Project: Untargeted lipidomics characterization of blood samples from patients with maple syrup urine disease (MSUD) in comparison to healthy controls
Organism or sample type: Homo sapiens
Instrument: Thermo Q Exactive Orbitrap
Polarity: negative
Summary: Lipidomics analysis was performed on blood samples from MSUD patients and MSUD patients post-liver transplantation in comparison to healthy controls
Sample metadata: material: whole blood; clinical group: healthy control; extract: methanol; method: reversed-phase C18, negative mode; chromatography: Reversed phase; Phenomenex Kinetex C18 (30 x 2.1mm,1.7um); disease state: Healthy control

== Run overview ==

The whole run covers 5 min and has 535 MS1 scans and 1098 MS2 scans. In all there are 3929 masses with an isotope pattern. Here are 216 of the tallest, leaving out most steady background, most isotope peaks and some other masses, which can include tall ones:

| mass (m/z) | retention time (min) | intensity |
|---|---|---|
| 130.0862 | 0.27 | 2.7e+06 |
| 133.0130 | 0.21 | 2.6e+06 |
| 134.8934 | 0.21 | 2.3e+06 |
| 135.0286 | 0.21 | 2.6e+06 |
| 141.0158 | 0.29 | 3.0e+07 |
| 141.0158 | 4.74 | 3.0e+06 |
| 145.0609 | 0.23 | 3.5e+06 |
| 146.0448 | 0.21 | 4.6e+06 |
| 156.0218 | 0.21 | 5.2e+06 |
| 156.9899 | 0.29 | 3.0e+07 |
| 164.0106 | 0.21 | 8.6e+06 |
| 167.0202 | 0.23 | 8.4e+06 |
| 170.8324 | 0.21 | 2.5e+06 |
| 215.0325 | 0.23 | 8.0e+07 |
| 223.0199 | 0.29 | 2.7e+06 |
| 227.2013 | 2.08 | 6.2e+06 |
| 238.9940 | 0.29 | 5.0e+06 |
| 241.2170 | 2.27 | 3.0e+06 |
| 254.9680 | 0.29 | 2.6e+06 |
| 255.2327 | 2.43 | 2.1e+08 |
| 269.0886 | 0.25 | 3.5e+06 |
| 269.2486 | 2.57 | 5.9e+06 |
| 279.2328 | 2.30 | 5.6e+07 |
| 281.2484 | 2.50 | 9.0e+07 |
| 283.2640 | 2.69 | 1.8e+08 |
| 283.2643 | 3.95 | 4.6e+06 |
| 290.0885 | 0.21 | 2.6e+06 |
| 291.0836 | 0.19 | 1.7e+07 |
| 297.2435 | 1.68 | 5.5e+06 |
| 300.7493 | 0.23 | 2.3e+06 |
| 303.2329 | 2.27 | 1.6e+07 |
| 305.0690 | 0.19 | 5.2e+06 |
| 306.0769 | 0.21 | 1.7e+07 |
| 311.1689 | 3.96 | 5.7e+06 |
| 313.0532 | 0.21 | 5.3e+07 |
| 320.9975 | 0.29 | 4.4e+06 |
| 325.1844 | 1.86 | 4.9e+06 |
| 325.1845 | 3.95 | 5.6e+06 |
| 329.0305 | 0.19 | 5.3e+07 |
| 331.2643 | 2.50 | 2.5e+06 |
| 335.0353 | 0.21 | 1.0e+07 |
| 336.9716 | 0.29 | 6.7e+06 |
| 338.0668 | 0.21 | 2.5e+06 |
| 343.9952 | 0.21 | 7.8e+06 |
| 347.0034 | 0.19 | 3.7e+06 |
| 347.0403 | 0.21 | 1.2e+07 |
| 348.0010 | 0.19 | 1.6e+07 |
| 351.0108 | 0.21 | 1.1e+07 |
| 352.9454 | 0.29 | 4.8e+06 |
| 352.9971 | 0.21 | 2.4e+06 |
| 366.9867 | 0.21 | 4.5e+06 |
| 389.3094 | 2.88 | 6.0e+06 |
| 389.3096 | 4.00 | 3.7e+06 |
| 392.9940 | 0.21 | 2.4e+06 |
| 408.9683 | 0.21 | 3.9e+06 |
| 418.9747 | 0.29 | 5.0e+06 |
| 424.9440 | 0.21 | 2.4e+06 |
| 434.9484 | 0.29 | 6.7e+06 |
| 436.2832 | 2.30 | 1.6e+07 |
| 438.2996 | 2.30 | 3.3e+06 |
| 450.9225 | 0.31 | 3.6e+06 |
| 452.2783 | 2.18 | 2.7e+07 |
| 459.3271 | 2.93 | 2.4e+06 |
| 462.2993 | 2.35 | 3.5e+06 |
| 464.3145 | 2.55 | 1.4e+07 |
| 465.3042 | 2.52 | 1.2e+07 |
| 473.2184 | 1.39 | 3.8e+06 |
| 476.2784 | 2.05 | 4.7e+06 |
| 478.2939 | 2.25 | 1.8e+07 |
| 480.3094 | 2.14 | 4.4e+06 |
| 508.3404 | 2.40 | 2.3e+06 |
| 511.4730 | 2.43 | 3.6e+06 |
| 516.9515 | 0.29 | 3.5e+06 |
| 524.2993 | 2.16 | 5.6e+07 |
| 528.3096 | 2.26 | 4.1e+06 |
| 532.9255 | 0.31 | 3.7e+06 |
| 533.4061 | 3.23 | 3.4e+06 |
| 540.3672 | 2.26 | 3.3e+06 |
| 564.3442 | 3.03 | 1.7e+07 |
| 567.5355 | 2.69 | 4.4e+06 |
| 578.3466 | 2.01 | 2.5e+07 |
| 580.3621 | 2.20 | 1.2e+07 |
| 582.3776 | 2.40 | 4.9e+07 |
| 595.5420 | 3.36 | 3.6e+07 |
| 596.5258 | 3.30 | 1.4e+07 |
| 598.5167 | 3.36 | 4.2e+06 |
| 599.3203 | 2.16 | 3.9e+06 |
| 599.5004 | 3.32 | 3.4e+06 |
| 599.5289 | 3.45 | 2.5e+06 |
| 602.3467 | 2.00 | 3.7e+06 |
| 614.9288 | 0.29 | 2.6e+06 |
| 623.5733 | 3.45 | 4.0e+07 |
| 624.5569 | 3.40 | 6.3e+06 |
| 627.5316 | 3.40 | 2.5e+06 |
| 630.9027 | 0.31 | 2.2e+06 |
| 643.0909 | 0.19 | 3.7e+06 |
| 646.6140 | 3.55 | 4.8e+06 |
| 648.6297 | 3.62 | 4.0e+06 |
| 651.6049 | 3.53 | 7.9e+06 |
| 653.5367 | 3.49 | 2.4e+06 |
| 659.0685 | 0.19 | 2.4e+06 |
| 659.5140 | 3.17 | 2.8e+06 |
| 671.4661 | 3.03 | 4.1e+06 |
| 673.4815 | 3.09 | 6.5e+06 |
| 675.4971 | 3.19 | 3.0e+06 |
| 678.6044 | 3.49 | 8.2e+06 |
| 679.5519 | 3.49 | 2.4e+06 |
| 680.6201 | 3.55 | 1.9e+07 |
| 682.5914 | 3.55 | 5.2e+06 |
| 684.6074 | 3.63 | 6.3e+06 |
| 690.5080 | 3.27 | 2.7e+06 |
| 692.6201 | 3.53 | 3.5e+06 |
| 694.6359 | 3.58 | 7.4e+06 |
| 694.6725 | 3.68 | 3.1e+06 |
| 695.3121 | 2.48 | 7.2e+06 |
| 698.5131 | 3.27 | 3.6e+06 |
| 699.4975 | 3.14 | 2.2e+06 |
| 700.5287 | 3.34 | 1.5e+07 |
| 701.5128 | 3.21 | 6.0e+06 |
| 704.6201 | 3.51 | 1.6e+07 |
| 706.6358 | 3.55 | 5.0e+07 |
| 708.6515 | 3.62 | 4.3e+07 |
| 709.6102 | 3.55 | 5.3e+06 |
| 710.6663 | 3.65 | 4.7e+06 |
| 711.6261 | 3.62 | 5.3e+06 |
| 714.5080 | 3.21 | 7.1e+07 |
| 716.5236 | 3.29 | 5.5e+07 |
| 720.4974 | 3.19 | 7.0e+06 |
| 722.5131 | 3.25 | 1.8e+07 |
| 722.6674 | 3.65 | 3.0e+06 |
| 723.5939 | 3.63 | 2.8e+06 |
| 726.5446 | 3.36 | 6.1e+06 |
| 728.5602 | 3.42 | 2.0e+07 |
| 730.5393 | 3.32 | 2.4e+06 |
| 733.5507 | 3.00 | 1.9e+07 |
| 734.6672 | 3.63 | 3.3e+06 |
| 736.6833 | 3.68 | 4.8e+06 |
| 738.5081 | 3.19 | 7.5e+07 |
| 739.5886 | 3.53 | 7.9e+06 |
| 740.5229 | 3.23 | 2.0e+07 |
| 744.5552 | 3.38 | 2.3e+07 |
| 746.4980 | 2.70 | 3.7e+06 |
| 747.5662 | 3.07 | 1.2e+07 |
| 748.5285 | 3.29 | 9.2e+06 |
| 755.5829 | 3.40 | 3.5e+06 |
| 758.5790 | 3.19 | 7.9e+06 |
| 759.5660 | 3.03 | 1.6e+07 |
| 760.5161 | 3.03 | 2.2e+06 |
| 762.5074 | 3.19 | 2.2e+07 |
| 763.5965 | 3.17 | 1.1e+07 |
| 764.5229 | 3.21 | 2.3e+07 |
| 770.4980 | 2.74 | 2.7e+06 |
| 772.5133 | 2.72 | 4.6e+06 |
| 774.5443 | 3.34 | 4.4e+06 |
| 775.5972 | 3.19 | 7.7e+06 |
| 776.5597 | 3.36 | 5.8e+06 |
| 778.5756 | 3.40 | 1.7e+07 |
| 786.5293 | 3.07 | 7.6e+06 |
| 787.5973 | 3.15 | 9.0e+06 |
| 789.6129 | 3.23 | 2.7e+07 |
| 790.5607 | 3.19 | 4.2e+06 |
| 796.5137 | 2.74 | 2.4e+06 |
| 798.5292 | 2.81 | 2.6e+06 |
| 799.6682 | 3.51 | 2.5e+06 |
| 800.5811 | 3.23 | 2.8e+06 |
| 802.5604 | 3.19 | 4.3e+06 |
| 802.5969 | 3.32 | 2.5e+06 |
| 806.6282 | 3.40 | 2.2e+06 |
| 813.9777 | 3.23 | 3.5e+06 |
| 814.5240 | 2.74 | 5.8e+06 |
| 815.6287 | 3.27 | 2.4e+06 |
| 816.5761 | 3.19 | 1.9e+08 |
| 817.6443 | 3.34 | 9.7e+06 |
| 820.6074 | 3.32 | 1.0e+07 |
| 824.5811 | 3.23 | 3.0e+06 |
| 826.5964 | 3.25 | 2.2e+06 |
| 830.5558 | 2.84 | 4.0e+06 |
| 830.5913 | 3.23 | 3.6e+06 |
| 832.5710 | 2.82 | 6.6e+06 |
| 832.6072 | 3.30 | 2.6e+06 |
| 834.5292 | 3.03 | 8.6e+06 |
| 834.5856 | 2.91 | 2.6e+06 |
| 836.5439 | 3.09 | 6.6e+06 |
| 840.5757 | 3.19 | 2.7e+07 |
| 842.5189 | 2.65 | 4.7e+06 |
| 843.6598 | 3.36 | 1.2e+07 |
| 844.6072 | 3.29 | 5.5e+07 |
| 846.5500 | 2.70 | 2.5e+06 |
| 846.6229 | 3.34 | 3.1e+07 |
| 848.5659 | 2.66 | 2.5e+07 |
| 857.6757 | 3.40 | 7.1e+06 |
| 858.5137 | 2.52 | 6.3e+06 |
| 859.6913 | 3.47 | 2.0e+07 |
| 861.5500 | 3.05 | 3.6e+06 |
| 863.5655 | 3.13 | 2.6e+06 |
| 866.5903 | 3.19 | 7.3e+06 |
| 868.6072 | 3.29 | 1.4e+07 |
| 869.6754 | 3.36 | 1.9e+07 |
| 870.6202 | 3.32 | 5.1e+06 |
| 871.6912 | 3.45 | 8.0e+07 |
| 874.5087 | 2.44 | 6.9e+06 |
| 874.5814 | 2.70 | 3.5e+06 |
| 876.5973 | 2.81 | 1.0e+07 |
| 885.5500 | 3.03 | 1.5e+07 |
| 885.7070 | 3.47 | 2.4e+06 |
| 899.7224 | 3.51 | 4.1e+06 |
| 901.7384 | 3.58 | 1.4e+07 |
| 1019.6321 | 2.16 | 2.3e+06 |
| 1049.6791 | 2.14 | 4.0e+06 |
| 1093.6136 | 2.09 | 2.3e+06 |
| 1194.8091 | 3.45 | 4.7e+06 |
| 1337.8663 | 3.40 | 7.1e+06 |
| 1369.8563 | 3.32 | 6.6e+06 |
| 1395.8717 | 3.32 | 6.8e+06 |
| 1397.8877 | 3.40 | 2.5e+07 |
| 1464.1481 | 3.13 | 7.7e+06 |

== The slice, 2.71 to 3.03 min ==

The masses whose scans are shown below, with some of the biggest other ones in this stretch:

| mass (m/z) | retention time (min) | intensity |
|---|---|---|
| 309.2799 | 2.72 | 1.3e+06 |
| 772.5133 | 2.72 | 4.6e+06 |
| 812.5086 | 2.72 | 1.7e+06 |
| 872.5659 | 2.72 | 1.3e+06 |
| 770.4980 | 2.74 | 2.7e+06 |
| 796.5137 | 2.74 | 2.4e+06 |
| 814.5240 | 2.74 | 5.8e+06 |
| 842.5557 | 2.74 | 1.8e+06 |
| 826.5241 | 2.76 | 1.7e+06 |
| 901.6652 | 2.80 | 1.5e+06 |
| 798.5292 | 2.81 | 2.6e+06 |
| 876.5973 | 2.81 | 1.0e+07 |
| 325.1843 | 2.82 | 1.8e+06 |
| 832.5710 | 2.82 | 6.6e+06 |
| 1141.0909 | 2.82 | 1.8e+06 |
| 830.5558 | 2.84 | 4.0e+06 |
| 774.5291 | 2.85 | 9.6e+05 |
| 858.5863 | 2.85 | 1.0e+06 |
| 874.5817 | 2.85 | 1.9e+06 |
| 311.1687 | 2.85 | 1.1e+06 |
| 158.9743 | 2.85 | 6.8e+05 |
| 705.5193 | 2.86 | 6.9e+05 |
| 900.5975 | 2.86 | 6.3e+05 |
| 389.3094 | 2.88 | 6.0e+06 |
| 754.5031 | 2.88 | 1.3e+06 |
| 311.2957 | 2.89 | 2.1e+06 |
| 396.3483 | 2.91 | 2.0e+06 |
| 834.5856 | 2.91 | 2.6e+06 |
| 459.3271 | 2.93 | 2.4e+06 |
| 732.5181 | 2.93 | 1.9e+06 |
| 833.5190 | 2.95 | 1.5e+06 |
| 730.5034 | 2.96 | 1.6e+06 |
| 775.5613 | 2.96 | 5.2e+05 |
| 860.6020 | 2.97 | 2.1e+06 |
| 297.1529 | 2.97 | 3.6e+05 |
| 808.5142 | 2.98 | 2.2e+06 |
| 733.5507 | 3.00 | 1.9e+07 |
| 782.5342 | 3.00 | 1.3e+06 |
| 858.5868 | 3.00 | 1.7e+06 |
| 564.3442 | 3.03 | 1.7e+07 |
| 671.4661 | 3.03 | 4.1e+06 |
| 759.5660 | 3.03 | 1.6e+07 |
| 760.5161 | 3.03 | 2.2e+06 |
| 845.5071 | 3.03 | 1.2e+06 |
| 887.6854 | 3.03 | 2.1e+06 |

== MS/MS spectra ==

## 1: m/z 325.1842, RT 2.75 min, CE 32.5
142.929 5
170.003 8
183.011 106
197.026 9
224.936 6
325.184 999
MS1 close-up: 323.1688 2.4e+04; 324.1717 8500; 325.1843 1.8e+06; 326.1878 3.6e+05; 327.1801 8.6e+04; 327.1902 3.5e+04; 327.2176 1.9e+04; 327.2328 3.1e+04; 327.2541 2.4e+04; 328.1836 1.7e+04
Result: C18H29O3S-; most likely C18H30O3S as [M-H]-. No structure assigned. Likely class: Benzene and substituted derivatives.
Fragment ions: 183.011: C8H7O3S- | 325.184: C18H29O3S- (precursor)

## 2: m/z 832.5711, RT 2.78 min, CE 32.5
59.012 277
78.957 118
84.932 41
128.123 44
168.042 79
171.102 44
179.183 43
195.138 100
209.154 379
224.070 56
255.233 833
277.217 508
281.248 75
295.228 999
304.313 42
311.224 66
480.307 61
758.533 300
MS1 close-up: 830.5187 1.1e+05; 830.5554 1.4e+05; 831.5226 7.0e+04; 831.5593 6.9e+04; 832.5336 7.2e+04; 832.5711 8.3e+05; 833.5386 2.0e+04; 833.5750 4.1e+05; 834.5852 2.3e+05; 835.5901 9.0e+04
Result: Tentative: PC 34:2;O (C42H80NO9P, [M+CH3COO]-). Sum composition; the individual chains are not resolved. Compound class: phosphatidylcholine.
Fragment ions: 168.042: C4H11NO4P- | 195.138: C12H19O2- | 255.233: C16H31O2- | 277.217: C18H29O2- | 295.228: C18H31O3- | 758.533: C41H77NO9P- loss of C3H6O2

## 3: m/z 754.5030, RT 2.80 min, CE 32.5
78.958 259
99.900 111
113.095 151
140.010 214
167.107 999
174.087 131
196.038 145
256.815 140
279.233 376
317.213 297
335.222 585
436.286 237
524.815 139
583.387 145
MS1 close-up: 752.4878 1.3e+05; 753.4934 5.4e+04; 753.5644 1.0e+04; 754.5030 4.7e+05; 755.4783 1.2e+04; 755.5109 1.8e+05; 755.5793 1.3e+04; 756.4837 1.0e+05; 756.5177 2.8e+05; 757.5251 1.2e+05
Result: Ion formula probably C41H73NO9P-. Likely class: Glycerophospholipids. A better scan would help confirm this.
Fragment ions: 140.010: C6H4O4-• | 167.107: C10H15O2- | 196.038: C5H11NO5P- | 279.233: C18H31O2- | 317.213: C20H29O3- | 335.222: C20H31O4-

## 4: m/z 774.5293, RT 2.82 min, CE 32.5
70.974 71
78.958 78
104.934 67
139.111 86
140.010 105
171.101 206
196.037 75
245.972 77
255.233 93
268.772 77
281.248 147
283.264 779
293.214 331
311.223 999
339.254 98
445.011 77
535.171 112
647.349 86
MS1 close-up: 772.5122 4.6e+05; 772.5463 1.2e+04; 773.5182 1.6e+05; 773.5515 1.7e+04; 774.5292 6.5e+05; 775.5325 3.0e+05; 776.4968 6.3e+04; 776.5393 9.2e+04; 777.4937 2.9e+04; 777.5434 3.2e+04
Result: Likely the lipid PE 36:2;O2 (C41H78NO10P, [M-H]-).
Fragment ions: 255.233: C16H31O2- | 281.248: C18H33O2- | 283.264: C18H35O2- | 293.214: C21H27N-• | 311.223: C18H31O4- | 339.254: C20H35O4-

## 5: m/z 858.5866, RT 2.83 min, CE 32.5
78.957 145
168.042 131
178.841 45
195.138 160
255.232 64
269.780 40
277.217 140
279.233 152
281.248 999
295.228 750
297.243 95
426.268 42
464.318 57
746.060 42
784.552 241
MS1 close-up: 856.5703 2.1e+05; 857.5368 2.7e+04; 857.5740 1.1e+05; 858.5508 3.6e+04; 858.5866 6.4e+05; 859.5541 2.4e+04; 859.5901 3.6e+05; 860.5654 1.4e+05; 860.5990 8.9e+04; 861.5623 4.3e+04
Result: C46H85NO11P-; most likely C44H82NO9P as [M+CH3COO]-. No structure assigned. Likely class: Glycerophospholipids.
Fragment ions: 168.042: C4H11NO4P- | 195.138: C12H19O2- | 255.232: C16H31O2- | 277.217: C18H29O2- | 279.233: C18H31O2- | 281.248: C18H33O2- | 295.228: C18H31O3- | 297.243: C18H33O3-

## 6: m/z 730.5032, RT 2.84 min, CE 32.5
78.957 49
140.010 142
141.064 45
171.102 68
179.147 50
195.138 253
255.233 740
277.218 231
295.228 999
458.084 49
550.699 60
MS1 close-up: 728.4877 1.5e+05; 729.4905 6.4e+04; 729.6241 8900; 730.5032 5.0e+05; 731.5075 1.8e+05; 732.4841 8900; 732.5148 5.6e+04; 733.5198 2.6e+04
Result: Lipid PE 34:2;O (C39H74NO9P, [M-H]-); chains and positions are not fixed.
Fragment ions: 171.102: C9H15O3- | 255.233: C16H31O2- | 277.218: C18H29O2- | 295.228: C18H31O3-

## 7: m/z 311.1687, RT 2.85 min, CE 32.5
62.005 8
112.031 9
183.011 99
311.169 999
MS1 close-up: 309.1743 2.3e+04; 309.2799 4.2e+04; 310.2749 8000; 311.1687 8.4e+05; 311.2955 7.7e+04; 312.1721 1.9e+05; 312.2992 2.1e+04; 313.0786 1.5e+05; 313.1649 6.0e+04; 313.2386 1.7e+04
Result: Tentatively C11-LAS, CCCCCCC(CCCC)c1ccc(S(=O)(=O)O)cc1 or a related isomer (C17H28O3S, [M-H]-).
Possible structures for C17H28O3S [M-H]- (probability): C11-LAS, CCCCCCC(CCCC)c1ccc(S(=O)(=O)O)cc1, p=0.37 | 4-undecan-3-ylbenzenesulfonic acid, CCCCCCCCC(CC)c1ccc(S(=O)(=O)O)cc1, p=0.07 | none of these, p=0.56
Fragment ions: 183.011: C8H7O3S- | 311.169: C17H27O3S- (precursor)

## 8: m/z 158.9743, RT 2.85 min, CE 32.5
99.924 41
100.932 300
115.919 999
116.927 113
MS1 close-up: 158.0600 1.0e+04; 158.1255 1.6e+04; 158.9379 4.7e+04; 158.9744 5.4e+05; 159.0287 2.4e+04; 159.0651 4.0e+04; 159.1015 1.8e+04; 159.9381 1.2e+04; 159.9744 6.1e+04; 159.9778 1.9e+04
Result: Reads as inorganic or metal-containing ion.

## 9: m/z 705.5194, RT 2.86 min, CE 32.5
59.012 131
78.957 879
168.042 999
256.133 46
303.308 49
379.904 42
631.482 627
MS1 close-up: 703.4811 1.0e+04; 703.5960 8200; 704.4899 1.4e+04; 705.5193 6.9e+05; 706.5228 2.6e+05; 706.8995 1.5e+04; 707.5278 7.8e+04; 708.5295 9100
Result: The ion is C37H74N2O8P-. Likely class: Sphingolipids.
Fragment ions: 168.042: C4H11NO4P- | 631.482: C34H68N2O6P- loss of C3H6O2

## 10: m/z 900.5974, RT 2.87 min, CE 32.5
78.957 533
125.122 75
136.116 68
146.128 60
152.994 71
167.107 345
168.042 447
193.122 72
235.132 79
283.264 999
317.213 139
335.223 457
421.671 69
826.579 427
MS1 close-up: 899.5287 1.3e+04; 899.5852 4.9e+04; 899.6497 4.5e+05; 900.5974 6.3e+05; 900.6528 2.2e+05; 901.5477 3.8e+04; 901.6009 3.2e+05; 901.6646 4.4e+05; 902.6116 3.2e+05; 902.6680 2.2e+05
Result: Lipid PC 38:4;O2 (C46H84NO10P, [M+CH3COO]-); chains and positions are not fixed.
Fragment ions: 168.042: C8H8O4-• | 283.264: C18H35O2- | 317.213: C20H29O3- | 335.223: C20H31O4-

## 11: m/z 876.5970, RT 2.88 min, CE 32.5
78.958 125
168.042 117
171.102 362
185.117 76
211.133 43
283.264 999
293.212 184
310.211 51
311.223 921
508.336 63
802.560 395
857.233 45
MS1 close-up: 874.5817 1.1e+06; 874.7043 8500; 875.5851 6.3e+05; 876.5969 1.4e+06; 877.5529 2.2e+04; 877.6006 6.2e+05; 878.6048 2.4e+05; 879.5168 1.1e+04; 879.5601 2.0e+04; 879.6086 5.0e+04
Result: C46H87NO12P-; most likely C44H84NO10P as [M+CH3COO]-. No structure assigned. Likely class: Glycerophospholipids.
Fragment ions: 168.042: C4H11NO4P- | 171.102: C9H15O3- | 211.133: C12H19O3- | 283.264: C18H35O2- | 293.212: C18H29O3- | 311.223: C18H31O4- | 802.560: C43H81NO10P- loss of C3H6O2

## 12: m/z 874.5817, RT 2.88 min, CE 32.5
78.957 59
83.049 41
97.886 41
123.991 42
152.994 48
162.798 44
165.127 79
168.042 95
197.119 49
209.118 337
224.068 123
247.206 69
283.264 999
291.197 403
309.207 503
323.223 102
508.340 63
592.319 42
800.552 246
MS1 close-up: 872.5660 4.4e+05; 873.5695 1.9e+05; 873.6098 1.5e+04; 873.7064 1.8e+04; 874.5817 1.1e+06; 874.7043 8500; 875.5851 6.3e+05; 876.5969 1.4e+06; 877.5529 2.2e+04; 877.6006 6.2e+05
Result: The ion is C46H85NO12P-.
Fragment ions: 168.042: C4H11NO4P- | 197.119: C11H17O3- | 209.118: C12H17O3- | 224.068: C7H15NO5P- | 247.206: C17H27O- | 283.264: C18H35O2- | 291.197: C18H27O3- | 309.207: C18H29O4- | 323.223: C19H31O4- | 508.340: C25H51NO7P-

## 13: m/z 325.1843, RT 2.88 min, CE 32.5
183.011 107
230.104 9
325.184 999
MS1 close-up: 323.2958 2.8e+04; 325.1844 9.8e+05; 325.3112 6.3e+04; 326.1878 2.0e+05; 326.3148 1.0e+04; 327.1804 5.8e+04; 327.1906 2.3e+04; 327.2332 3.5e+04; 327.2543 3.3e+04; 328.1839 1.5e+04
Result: Tentatively Dodecylbenzenesulfonic acid, CCCCCCCCCCCCc1ccc(S(=O)(=O)O)cc1 or a related isomer (C18H30O3S, [M-H]-). Likely class: Benzene and substituted derivatives. A better scan would help confirm this.
Fragment ions: 183.011: C8H7O3S- | 325.184: C18H29O3S- (precursor)

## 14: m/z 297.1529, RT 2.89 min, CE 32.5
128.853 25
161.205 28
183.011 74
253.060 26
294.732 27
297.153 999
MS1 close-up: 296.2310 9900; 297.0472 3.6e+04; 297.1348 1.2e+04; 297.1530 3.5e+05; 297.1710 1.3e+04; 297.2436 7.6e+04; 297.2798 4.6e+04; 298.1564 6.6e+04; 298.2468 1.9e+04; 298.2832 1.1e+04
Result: Ion formula probably C16H25O3S-. A better scan would help confirm this.

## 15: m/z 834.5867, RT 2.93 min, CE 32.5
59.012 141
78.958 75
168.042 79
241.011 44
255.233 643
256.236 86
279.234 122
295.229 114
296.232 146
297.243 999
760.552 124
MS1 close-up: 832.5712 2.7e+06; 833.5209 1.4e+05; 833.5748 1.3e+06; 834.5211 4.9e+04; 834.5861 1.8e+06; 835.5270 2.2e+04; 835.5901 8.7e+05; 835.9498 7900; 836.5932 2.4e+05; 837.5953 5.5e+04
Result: C44H85NO11P-; most likely C42H82NO9P as [M+CH3COO]-. No structure assigned. Likely class: Glycerophospholipids.
Fragment ions: 241.011: C6H10O8P- | 255.233: C16H31O2- | 297.243: C18H33O3-

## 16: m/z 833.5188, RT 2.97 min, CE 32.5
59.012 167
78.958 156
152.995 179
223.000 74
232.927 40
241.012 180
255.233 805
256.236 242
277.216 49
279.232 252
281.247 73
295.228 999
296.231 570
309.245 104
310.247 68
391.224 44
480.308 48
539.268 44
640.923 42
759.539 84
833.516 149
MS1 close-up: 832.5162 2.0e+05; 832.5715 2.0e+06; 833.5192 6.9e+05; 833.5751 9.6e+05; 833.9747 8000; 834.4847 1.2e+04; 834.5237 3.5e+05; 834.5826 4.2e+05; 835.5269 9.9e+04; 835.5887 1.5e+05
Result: Likely the lipid PI 34:2 (C43H79O13P, [M-H]-). The spectrum may be mixed.
Fragment ions: 152.995: C3H6O5P- | 223.000: C6H8O7P- | 241.012: C6H10O8P- | 255.233: C16H31O2- | 279.232: C18H31O2- | 281.247: C18H33O2- | 295.228: C18H31O3- | 391.224: C19H36O6P- | 833.516: C43H78O13P- (precursor)

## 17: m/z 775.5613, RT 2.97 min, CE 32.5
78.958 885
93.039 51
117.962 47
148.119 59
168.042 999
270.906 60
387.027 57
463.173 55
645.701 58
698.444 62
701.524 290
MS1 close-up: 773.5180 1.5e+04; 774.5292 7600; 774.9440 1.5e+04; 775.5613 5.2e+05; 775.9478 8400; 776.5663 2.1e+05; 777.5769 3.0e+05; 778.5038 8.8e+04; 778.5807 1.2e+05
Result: A weak lead: SM 34:2;O3, C39H77N2O7P, [M+CH3COO]-.
Fragment ions: 168.042: C4H11NO4P- | 701.524: C38H74N2O7P- loss of C3H6O2

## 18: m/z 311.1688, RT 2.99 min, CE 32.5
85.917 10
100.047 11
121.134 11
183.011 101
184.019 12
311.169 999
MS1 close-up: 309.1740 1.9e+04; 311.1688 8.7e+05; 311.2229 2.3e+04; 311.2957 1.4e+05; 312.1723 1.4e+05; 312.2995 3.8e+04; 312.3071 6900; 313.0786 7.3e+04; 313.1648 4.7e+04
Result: Tentatively 4-undecan-3-ylbenzenesulfonic acid, CCCCCCCCC(CC)c1ccc(S(=O)(=O)O)cc1 or a related isomer (C17H28O3S, [M-H]-). Likely class: Benzene and substituted derivatives.
Fragment ions: 183.011: C8H7O3S- | 184.019: C8H8O3S-• | 311.169: C17H27O3S- (precursor)

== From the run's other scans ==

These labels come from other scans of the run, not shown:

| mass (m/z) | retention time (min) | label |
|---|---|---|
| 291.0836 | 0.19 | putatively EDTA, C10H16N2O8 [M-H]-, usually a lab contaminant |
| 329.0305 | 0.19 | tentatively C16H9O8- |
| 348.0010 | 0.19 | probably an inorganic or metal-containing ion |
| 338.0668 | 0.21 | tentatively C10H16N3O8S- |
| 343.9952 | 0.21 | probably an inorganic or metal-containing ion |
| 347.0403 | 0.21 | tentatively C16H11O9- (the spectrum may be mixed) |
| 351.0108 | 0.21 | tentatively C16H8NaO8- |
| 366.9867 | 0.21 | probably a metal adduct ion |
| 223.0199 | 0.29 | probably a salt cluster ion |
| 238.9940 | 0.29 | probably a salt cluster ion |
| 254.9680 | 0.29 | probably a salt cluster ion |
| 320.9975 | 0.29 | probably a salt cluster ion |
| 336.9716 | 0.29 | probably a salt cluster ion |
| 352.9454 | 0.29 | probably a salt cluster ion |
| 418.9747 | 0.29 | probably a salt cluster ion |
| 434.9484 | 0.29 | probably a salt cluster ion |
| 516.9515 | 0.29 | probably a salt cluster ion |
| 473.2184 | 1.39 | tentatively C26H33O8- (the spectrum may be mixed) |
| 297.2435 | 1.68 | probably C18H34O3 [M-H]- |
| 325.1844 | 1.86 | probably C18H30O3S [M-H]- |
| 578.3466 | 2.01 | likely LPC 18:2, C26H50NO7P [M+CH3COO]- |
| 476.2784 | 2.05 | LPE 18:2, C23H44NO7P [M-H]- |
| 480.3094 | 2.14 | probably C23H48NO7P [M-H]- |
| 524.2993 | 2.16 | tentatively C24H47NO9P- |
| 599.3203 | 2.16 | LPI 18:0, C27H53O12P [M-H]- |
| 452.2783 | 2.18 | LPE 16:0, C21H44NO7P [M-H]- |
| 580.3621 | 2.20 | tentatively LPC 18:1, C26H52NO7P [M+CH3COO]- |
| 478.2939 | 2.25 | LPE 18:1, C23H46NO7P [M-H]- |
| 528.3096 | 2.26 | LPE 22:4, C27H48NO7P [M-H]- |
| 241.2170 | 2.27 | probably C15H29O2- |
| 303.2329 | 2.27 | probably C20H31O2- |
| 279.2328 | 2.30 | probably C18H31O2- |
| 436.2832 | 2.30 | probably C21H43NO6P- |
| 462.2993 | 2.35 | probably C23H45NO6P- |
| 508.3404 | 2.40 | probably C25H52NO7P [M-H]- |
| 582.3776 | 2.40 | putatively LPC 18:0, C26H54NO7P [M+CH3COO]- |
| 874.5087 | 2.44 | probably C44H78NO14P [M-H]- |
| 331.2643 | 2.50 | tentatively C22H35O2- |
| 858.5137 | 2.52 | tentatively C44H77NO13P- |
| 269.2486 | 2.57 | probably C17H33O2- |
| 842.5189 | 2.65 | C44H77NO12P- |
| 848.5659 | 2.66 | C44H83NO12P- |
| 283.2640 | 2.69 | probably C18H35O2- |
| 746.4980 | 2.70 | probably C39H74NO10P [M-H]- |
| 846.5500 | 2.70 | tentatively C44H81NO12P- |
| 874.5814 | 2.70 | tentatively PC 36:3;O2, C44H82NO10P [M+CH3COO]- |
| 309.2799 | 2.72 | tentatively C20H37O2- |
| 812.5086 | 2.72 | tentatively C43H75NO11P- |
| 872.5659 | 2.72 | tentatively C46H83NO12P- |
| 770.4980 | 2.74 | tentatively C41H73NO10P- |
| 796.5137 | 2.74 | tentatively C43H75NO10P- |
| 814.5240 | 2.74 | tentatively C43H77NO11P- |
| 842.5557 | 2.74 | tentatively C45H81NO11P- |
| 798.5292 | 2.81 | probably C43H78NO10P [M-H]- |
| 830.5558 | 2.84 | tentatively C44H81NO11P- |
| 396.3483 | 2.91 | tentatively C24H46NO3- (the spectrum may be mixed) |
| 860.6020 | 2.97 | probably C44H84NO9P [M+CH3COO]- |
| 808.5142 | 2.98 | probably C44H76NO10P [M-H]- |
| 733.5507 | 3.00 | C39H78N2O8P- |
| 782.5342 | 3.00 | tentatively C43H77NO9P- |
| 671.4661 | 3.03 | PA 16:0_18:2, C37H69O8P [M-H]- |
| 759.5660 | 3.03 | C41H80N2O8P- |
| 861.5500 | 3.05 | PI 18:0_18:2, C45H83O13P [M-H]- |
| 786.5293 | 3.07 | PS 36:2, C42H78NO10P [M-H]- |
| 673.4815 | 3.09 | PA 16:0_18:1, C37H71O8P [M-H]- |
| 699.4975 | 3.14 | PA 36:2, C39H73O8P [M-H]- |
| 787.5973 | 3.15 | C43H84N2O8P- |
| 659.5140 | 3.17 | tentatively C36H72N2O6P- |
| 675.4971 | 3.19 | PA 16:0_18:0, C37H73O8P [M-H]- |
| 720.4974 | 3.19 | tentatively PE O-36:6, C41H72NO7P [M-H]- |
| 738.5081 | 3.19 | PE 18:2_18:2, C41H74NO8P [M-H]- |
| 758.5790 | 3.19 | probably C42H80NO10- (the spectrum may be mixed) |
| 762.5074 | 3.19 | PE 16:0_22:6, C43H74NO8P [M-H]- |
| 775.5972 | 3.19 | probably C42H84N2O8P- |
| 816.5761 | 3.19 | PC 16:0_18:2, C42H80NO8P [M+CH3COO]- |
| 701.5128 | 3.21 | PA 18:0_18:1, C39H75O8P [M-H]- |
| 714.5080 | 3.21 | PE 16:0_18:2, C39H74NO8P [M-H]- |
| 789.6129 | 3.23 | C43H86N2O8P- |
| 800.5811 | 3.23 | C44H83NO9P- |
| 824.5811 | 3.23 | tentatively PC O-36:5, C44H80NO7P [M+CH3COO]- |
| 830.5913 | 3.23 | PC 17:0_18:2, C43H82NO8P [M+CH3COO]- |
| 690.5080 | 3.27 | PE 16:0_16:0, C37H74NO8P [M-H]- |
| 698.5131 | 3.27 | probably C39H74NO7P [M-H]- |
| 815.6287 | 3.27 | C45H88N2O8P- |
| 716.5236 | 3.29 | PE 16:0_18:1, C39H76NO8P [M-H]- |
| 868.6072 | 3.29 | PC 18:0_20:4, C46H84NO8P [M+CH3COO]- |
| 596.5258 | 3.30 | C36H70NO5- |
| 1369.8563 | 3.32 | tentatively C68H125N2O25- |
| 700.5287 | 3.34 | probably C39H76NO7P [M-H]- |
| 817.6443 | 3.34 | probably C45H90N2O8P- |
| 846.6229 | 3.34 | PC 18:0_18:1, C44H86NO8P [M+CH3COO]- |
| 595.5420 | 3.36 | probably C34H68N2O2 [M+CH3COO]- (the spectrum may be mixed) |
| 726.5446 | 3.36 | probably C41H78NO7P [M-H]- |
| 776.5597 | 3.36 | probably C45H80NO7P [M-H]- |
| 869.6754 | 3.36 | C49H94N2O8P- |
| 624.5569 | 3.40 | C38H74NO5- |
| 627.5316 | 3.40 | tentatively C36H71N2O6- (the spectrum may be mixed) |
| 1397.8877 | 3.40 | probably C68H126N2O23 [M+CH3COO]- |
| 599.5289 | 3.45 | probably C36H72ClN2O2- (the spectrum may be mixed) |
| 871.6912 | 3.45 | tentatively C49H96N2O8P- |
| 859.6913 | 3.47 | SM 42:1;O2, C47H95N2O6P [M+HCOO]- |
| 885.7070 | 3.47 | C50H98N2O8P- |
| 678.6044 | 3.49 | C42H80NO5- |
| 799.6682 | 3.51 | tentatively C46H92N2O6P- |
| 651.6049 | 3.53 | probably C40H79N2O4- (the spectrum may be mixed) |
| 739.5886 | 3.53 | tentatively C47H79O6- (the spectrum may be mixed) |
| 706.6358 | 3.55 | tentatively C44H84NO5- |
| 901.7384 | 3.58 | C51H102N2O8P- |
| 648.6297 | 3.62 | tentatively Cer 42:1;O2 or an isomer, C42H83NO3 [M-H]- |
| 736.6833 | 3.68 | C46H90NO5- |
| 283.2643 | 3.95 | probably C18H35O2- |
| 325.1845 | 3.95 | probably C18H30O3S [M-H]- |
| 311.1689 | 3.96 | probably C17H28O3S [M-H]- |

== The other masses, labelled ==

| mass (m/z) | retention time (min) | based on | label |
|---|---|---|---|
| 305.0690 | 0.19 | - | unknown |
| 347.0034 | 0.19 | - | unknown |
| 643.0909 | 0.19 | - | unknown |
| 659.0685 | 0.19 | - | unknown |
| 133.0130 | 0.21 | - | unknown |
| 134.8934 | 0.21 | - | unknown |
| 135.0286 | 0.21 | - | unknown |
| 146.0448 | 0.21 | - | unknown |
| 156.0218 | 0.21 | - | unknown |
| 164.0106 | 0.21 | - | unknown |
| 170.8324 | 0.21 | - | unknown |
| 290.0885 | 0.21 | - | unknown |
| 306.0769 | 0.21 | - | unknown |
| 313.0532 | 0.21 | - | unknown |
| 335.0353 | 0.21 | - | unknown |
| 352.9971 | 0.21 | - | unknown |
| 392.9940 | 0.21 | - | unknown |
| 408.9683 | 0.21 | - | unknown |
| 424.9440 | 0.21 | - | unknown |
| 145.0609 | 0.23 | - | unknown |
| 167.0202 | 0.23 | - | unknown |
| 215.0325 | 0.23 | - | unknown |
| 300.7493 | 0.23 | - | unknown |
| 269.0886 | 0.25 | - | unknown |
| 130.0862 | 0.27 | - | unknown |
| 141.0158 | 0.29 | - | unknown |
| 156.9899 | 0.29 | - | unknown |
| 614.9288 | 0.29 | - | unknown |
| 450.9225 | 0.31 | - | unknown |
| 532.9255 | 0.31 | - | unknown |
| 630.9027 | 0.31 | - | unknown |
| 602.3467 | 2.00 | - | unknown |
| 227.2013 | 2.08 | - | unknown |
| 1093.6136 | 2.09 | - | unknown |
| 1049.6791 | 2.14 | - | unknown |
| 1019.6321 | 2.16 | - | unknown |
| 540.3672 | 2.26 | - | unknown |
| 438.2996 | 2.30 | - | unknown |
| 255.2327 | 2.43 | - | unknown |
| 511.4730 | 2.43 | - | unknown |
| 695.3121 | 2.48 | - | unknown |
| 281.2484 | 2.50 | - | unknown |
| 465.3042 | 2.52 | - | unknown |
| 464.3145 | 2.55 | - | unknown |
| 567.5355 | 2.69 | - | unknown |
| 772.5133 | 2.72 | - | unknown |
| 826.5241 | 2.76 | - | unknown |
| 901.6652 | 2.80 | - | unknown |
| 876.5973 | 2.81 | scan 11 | probably C44H84NO10P [M+CH3COO]- |
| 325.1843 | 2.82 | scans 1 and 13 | tentatively Dodecylbenzenesulfonic acid or an isomer, C18H30O3S [M-H]-, usually a lab contaminant |
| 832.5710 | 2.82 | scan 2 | tentatively PC 34:2;O or an isomer, C42H80NO9P [M+CH3COO]- |
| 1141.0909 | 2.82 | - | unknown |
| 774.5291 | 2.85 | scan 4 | likely PE 36:2;O2, C41H78NO10P [M-H]- |
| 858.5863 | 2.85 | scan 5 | probably C44H82NO9P [M+CH3COO]- |
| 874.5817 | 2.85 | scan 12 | C46H85NO12P- |
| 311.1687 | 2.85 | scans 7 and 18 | tentatively C11-LAS or an isomer, C17H28O3S [M-H]-, usually a lab contaminant |
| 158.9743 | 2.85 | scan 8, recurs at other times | probably an inorganic or metal-containing ion (perhaps background, or a peak's tail) |
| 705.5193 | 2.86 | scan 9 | C37H74N2O8P- |
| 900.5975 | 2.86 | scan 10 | PC 38:4;O2, C46H84NO10P [M+CH3COO]- |
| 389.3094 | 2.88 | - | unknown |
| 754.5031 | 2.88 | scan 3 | tentatively C41H73NO9P- |
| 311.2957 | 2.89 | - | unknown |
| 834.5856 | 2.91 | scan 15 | probably C42H82NO9P [M+CH3COO]- |
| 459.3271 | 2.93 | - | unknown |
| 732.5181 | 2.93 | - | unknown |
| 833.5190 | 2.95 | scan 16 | likely PI 34:2, C43H79O13P [M-H]- (the spectrum may be mixed) |
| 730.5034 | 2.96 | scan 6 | PE 34:2;O, C39H74NO9P [M-H]- |
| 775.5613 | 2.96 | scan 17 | tentatively SM 34:2;O3, C39H77N2O7P [M+CH3COO]- |
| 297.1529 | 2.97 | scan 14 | tentatively C16H25O3S- |
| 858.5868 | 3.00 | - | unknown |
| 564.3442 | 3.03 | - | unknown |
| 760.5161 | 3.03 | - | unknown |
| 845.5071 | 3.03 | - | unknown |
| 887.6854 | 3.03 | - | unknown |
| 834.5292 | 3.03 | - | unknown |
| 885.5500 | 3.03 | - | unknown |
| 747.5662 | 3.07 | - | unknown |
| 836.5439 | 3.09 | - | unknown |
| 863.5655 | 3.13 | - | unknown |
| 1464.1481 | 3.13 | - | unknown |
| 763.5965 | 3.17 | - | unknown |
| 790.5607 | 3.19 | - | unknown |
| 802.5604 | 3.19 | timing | probably [M+HCOO]- of the molecule that gives 816.5761 (PC 16:0_18:2) |
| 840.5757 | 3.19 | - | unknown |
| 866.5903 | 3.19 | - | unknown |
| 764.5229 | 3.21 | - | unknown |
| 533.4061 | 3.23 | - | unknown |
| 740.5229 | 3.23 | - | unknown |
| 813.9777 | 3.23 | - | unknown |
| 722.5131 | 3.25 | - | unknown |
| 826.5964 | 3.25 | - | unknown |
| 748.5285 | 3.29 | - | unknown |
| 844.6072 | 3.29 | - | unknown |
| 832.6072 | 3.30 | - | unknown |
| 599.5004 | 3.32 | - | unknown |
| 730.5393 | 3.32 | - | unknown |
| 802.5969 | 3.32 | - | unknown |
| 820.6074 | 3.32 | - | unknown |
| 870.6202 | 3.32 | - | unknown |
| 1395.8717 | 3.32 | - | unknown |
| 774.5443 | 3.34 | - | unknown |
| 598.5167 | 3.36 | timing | probably [M+NO3]- of the molecule that gives 595.5420 (C34H68N2O2) |
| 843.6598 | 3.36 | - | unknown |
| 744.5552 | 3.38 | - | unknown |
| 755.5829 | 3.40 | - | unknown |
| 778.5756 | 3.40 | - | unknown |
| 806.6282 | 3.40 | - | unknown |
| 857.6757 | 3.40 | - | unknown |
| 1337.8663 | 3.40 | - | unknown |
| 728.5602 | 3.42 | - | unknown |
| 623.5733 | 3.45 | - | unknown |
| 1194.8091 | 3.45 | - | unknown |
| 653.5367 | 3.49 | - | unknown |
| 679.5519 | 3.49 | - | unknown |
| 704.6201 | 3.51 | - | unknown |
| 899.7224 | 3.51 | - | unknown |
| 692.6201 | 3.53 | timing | probably [M+HCOO]- of the molecule that gives 706.6358 (tentatively C42H81NO3) |
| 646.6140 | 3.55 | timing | probably [M-H]- of the molecule that gives 706.6358 (tentatively C42H81NO3) |
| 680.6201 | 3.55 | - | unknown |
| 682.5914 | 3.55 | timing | probably [M+Cl]- of the molecule that gives 706.6358 (tentatively C42H81NO3) |
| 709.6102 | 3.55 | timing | probably [M+NO3]- of the molecule that gives 706.6358 (tentatively C42H81NO3) |
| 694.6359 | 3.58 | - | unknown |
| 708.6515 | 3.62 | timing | probably [M+CH3COO]- of the molecule that gives 648.6297 (tentatively Cer 42:1;O2 or an isomer) |
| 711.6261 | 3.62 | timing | probably [M+NO3]- of the molecule that gives 648.6297 (tentatively Cer 42:1;O2 or an isomer) |
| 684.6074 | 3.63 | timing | probably [M+Cl]- of the molecule that gives 648.6297 (tentatively Cer 42:1;O2 or an isomer) |
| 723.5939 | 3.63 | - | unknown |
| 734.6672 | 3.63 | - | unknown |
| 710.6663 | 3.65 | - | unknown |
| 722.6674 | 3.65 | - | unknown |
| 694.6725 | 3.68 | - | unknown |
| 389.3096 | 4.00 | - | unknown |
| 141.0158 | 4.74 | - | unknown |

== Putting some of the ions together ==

- At 3.19 min, 2 masses probably come from one molecule, PC 16:0_18:2 (C42H80NO8P): 816.5761 [M+CH3COO]- and 802.5604 [M+HCOO]-.
- At 3.36 min, 2 masses probably come from one molecule, C34H68N2O2: 595.5420 [M+CH3COO]- and 598.5167 [M+NO3]-.
- At 3.55 min, 5 masses probably come from one molecule, C42H81NO3: 706.6358 [M+CH3COO]-, 646.6140 [M-H]-, 692.6201 [M+HCOO]-, 682.5914 [M+Cl]- and 709.6102 [M+NO3]-.
- At 3.62 min, 4 masses probably come from one molecule, tentatively Cer 42:1;O2 or an isomer (C42H83NO3): 648.6297 [M-H]-, 708.6515 [M+CH3COO]-, 684.6074 [M+Cl]- and 711.6261 [M+NO3]-.